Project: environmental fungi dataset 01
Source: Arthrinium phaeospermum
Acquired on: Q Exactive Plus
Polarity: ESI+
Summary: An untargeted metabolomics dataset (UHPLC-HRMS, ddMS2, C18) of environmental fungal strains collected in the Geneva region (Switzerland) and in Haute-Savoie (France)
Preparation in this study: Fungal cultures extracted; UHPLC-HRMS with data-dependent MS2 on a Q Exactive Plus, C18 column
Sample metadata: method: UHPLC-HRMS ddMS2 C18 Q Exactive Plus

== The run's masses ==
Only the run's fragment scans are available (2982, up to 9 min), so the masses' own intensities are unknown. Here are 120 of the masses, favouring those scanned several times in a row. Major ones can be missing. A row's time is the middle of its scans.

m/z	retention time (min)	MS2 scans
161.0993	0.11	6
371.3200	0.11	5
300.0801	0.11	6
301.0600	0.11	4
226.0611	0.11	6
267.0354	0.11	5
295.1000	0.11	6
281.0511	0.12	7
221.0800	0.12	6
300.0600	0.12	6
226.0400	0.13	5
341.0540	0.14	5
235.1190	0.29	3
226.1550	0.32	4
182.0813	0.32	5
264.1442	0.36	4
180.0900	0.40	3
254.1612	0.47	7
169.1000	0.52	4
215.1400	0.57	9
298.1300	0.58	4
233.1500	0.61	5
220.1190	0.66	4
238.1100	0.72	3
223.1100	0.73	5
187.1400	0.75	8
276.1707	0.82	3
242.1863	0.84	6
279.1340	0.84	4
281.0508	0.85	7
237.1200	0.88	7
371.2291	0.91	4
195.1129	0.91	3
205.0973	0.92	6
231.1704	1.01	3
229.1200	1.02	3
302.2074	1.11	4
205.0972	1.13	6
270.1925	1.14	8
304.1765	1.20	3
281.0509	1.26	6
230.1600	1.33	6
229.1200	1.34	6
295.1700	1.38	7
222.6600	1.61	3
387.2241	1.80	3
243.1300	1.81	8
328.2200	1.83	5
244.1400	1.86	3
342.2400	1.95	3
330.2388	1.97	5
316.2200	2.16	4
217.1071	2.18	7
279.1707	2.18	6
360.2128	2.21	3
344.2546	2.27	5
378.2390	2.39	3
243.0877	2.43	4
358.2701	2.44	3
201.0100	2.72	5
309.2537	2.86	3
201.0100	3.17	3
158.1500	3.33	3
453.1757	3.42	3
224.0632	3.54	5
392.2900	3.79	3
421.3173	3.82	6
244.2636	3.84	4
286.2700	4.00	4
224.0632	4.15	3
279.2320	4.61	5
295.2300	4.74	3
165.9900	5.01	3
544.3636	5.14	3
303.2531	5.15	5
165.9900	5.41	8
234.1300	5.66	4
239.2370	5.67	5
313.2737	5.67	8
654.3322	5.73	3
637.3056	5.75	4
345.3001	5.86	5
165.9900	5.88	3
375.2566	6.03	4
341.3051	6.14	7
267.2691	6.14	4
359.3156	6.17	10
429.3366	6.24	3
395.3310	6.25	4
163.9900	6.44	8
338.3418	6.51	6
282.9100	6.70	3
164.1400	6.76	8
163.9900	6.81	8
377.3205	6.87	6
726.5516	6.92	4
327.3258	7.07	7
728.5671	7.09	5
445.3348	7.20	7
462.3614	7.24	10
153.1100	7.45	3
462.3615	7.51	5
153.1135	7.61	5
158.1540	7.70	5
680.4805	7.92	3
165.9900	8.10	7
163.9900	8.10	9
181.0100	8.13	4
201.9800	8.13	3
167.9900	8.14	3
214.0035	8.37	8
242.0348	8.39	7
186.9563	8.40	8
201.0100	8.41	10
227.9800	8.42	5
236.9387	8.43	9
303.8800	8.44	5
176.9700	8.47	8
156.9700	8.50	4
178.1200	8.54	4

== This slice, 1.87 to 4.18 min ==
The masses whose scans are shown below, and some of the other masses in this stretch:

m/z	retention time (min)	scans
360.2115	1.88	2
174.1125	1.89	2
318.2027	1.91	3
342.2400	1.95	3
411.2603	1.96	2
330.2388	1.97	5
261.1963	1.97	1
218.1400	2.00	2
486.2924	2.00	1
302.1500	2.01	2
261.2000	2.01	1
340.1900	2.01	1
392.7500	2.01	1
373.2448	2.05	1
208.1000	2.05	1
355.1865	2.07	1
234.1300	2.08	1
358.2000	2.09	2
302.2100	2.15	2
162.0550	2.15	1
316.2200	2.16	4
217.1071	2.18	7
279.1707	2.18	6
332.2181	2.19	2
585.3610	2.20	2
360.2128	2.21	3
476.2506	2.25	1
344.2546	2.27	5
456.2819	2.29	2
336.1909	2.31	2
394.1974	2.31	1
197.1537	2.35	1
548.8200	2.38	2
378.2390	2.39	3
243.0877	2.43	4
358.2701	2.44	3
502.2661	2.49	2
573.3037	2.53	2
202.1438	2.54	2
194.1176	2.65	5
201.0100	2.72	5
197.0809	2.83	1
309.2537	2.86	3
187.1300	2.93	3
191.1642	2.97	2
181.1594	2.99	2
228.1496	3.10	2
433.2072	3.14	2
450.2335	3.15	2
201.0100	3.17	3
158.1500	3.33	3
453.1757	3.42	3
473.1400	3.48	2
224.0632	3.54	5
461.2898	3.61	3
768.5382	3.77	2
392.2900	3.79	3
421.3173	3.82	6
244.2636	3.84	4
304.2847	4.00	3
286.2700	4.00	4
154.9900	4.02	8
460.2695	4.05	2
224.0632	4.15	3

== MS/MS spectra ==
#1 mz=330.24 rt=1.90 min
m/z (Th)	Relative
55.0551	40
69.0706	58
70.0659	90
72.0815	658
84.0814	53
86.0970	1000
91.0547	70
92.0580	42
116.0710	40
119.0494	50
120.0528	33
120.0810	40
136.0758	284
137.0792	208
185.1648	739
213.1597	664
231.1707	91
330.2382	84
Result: Unknown.

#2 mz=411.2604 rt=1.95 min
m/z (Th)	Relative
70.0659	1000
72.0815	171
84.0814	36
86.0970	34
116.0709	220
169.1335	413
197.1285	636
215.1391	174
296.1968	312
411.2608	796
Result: No annotation.

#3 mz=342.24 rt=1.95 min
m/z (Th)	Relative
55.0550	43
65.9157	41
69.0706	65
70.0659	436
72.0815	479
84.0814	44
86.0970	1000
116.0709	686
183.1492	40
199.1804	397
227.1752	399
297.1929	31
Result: Unassigned.

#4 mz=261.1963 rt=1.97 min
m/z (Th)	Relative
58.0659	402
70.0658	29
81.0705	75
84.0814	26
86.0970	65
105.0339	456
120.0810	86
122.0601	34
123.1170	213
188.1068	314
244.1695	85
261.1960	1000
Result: No confident match or formula.

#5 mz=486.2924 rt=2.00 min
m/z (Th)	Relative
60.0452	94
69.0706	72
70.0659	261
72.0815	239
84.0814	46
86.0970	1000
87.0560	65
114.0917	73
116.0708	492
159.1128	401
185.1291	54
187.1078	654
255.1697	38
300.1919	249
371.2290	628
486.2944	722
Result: Not annotated.

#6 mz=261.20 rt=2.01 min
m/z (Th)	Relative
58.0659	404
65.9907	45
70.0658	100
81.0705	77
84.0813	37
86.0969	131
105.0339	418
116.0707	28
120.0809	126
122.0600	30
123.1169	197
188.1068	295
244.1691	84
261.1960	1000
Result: Unknown.

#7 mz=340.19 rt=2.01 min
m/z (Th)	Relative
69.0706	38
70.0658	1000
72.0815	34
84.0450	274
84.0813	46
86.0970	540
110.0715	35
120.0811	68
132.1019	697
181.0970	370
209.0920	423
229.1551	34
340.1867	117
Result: Unknown.

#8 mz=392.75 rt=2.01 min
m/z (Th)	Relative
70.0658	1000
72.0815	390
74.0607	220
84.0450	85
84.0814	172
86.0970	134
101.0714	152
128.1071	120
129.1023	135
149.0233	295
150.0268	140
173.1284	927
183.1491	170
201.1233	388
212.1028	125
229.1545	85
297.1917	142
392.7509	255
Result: No annotation.

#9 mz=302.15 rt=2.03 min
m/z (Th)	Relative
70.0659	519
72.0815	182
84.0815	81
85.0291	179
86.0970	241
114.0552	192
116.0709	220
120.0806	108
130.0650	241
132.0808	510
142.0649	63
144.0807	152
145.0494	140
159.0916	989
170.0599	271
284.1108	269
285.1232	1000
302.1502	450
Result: No confident match or formula.

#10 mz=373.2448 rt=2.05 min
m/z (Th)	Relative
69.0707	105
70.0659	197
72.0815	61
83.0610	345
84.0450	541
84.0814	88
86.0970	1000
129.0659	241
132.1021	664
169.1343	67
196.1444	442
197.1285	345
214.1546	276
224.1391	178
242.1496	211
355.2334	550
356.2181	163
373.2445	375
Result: No annotation.

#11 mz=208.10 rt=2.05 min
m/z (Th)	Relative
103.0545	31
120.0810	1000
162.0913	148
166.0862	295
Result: No confident match or formula.

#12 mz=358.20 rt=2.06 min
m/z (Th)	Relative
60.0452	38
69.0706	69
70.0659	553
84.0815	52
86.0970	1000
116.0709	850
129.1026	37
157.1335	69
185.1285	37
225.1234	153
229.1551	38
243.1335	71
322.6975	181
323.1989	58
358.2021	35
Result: No annotation.

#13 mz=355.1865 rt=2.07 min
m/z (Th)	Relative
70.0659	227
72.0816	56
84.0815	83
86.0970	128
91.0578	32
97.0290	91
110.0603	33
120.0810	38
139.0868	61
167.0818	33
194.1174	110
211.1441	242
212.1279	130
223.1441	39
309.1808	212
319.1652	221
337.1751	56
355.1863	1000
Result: No annotation.

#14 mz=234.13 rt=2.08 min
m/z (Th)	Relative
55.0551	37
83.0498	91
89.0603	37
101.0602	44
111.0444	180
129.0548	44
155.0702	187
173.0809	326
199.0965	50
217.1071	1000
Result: No annotation.

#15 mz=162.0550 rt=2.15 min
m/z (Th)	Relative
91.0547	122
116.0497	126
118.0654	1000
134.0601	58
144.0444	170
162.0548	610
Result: [M+H]+ of Indole-3-carboxylic acid (C9H7NO2); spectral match. O=C(O)c1c[nH]c2ccccc12 Stereochemistry is not determined.
Peak assignments: 162.0548 = C9H8NO2+ (precursor); 144.0444 = C9H6NO+ loss of H2O; 134.0601 = C8H8NO+ loss of CO; 118.0654 = C8H8N+ loss of CO2; 116.0497 = C8H6N+ loss of CH2O2; 91.0547 = C7H7+ loss of C2HNO2

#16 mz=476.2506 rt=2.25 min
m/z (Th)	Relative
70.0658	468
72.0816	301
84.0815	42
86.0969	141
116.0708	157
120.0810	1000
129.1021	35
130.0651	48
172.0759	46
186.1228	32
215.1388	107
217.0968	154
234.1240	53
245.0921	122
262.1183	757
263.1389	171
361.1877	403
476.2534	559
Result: Unassigned.

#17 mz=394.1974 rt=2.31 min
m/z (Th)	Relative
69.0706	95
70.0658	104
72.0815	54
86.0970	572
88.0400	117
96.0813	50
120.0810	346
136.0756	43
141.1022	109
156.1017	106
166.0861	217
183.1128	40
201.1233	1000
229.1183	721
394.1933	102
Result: Level 3: C19H27N3O6 | [M+H]+ | Glu-Val-Phe or isomer | CC(C)C(NC(=O)C(N)CCC(=O)O)C(=O)NC(Cc1ccccc1)C(=O)O.
Peak assignments: 394.1933 = C19H28N3O6+ (precursor); 229.1183 = C10H17N2O4+ loss of C9H11NO2; 201.1233 = C9H17N2O3+ loss of C10H11NO3; 183.1128 = C9H15N2O2+; 166.0861 = C9H12NO2+; 156.1017 = C8H14NO2+; 136.0756 = C8H10NO+; 120.0810 = C8H10N+; 86.0970 = C5H12N+; 72.0815 = C4H10N+; 70.0658 = C4H8N+

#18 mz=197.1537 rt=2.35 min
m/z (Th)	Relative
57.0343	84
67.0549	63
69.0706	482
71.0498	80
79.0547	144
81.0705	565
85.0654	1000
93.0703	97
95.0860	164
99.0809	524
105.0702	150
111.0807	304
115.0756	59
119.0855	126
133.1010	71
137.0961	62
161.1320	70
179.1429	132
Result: Possibly a dimer of the ion at 99.0809.

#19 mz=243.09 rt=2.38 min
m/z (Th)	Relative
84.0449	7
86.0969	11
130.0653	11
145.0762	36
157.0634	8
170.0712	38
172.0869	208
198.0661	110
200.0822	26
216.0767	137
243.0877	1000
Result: Unknown.

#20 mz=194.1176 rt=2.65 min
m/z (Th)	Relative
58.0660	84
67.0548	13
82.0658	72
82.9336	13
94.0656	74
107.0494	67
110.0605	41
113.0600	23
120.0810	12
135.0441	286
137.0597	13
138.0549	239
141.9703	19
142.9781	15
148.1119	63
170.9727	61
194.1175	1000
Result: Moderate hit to Isobutamben, c1cc(N)ccc1C(=O)OCC(C)C; C11H15NO2 as [M+H]+. The formula is firmer than the structure.
Peak assignments: 194.1175 = C11H16NO2+ (precursor); 138.0549 = C7H8NO2+ loss of C4H8; 135.0441 = C8H7O2+ loss of C3H9N; 107.0494 = C7H7O+ loss of C4H9NO; 94.0656 = C6H8N+ loss of C5H8O2; 58.0660 = C3H8N+ loss of C8H8O2

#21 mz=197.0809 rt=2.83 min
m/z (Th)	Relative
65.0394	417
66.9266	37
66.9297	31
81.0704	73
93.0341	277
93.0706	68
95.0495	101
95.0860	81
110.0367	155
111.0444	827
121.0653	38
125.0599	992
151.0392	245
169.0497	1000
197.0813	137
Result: C10H12O4, seen as [M+H]+. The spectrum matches Ethyl vanillate, CCOC(=O)c1ccc(O)c(OC)c1 (MSI level 2).
Peak assignments: 197.0813 = C10H13O4+ (precursor); 169.0497 = C8H9O4+ loss of C2H4; 151.0392 = C8H7O3+ loss of C2H6O; 125.0599 = C7H9O2+ loss of C3H4O2; 121.0653 = C8H9O+ loss of C2H4O3; 111.0444 = C6H7O2+ loss of C4H6O2; 110.0367 = C6H6O2+•; 95.0495 = C6H7O+ loss of C4H6O3; 93.0706 = C7H9+ loss of C3H4O4; 93.0341 = C6H5O+ loss of C4H8O3; 65.0394 = C5H5+ loss of C5H8O4

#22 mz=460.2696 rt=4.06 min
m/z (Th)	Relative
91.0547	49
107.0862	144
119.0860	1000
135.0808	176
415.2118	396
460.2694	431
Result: No confident match or formula.

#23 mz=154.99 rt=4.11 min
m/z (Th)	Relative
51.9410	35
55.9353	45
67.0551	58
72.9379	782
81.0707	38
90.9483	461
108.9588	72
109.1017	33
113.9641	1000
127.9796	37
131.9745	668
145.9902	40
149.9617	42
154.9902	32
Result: Likely inorganic or metal-containing ion. (p = 0.80)

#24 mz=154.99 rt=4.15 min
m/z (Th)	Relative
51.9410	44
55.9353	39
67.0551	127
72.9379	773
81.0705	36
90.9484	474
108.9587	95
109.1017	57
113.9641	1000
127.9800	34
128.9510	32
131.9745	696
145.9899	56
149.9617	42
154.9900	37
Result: Likely inorganic or metal-containing ion. (p = 0.80)

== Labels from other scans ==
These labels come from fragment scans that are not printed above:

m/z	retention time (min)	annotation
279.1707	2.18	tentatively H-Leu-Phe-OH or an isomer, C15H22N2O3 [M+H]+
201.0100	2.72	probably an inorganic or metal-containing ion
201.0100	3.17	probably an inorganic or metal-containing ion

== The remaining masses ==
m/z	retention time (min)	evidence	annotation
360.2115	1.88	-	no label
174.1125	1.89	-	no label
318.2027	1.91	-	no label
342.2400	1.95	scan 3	no label
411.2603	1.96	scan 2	no label
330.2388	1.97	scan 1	no label
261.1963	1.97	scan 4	no label
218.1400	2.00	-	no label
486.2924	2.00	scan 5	no label
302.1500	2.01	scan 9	no label
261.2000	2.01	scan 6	no label
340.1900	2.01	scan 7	no label
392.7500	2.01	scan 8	no label
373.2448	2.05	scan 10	no label
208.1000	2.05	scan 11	no label
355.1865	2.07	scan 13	no label
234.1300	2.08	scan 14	no label
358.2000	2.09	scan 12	no label
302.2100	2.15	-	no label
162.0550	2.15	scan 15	putatively Indole-3-carboxylic acid, C9H7NO2 [M+H]+
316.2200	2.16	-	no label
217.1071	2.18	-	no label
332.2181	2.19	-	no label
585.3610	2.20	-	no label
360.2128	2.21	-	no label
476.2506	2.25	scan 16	no label
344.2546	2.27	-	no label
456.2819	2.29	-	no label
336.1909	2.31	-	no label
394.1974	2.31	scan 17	tentatively Glu-Val-Phe or an isomer, C19H27N3O6 [M+H]+
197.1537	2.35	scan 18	no label
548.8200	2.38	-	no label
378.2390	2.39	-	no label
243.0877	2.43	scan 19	no label
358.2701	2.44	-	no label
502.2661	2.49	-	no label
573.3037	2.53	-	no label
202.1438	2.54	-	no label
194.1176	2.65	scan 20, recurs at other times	tentatively Isobutamben or an isomer, C11H15NO2 [M+H]+ (perhaps background, or a peak's tail)
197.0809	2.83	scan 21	putatively Ethyl vanillate, C10H12O4 [M+H]+
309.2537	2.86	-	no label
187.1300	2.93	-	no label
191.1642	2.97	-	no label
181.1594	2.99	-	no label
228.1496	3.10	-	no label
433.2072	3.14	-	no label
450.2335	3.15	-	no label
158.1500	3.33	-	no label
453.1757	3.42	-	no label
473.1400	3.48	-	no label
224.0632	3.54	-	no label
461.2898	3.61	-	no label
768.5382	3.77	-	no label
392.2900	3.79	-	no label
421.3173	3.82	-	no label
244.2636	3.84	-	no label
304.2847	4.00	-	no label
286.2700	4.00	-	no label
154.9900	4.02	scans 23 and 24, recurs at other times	probably an inorganic or metal-containing ion (perhaps background, or a peak's tail)
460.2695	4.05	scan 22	no label
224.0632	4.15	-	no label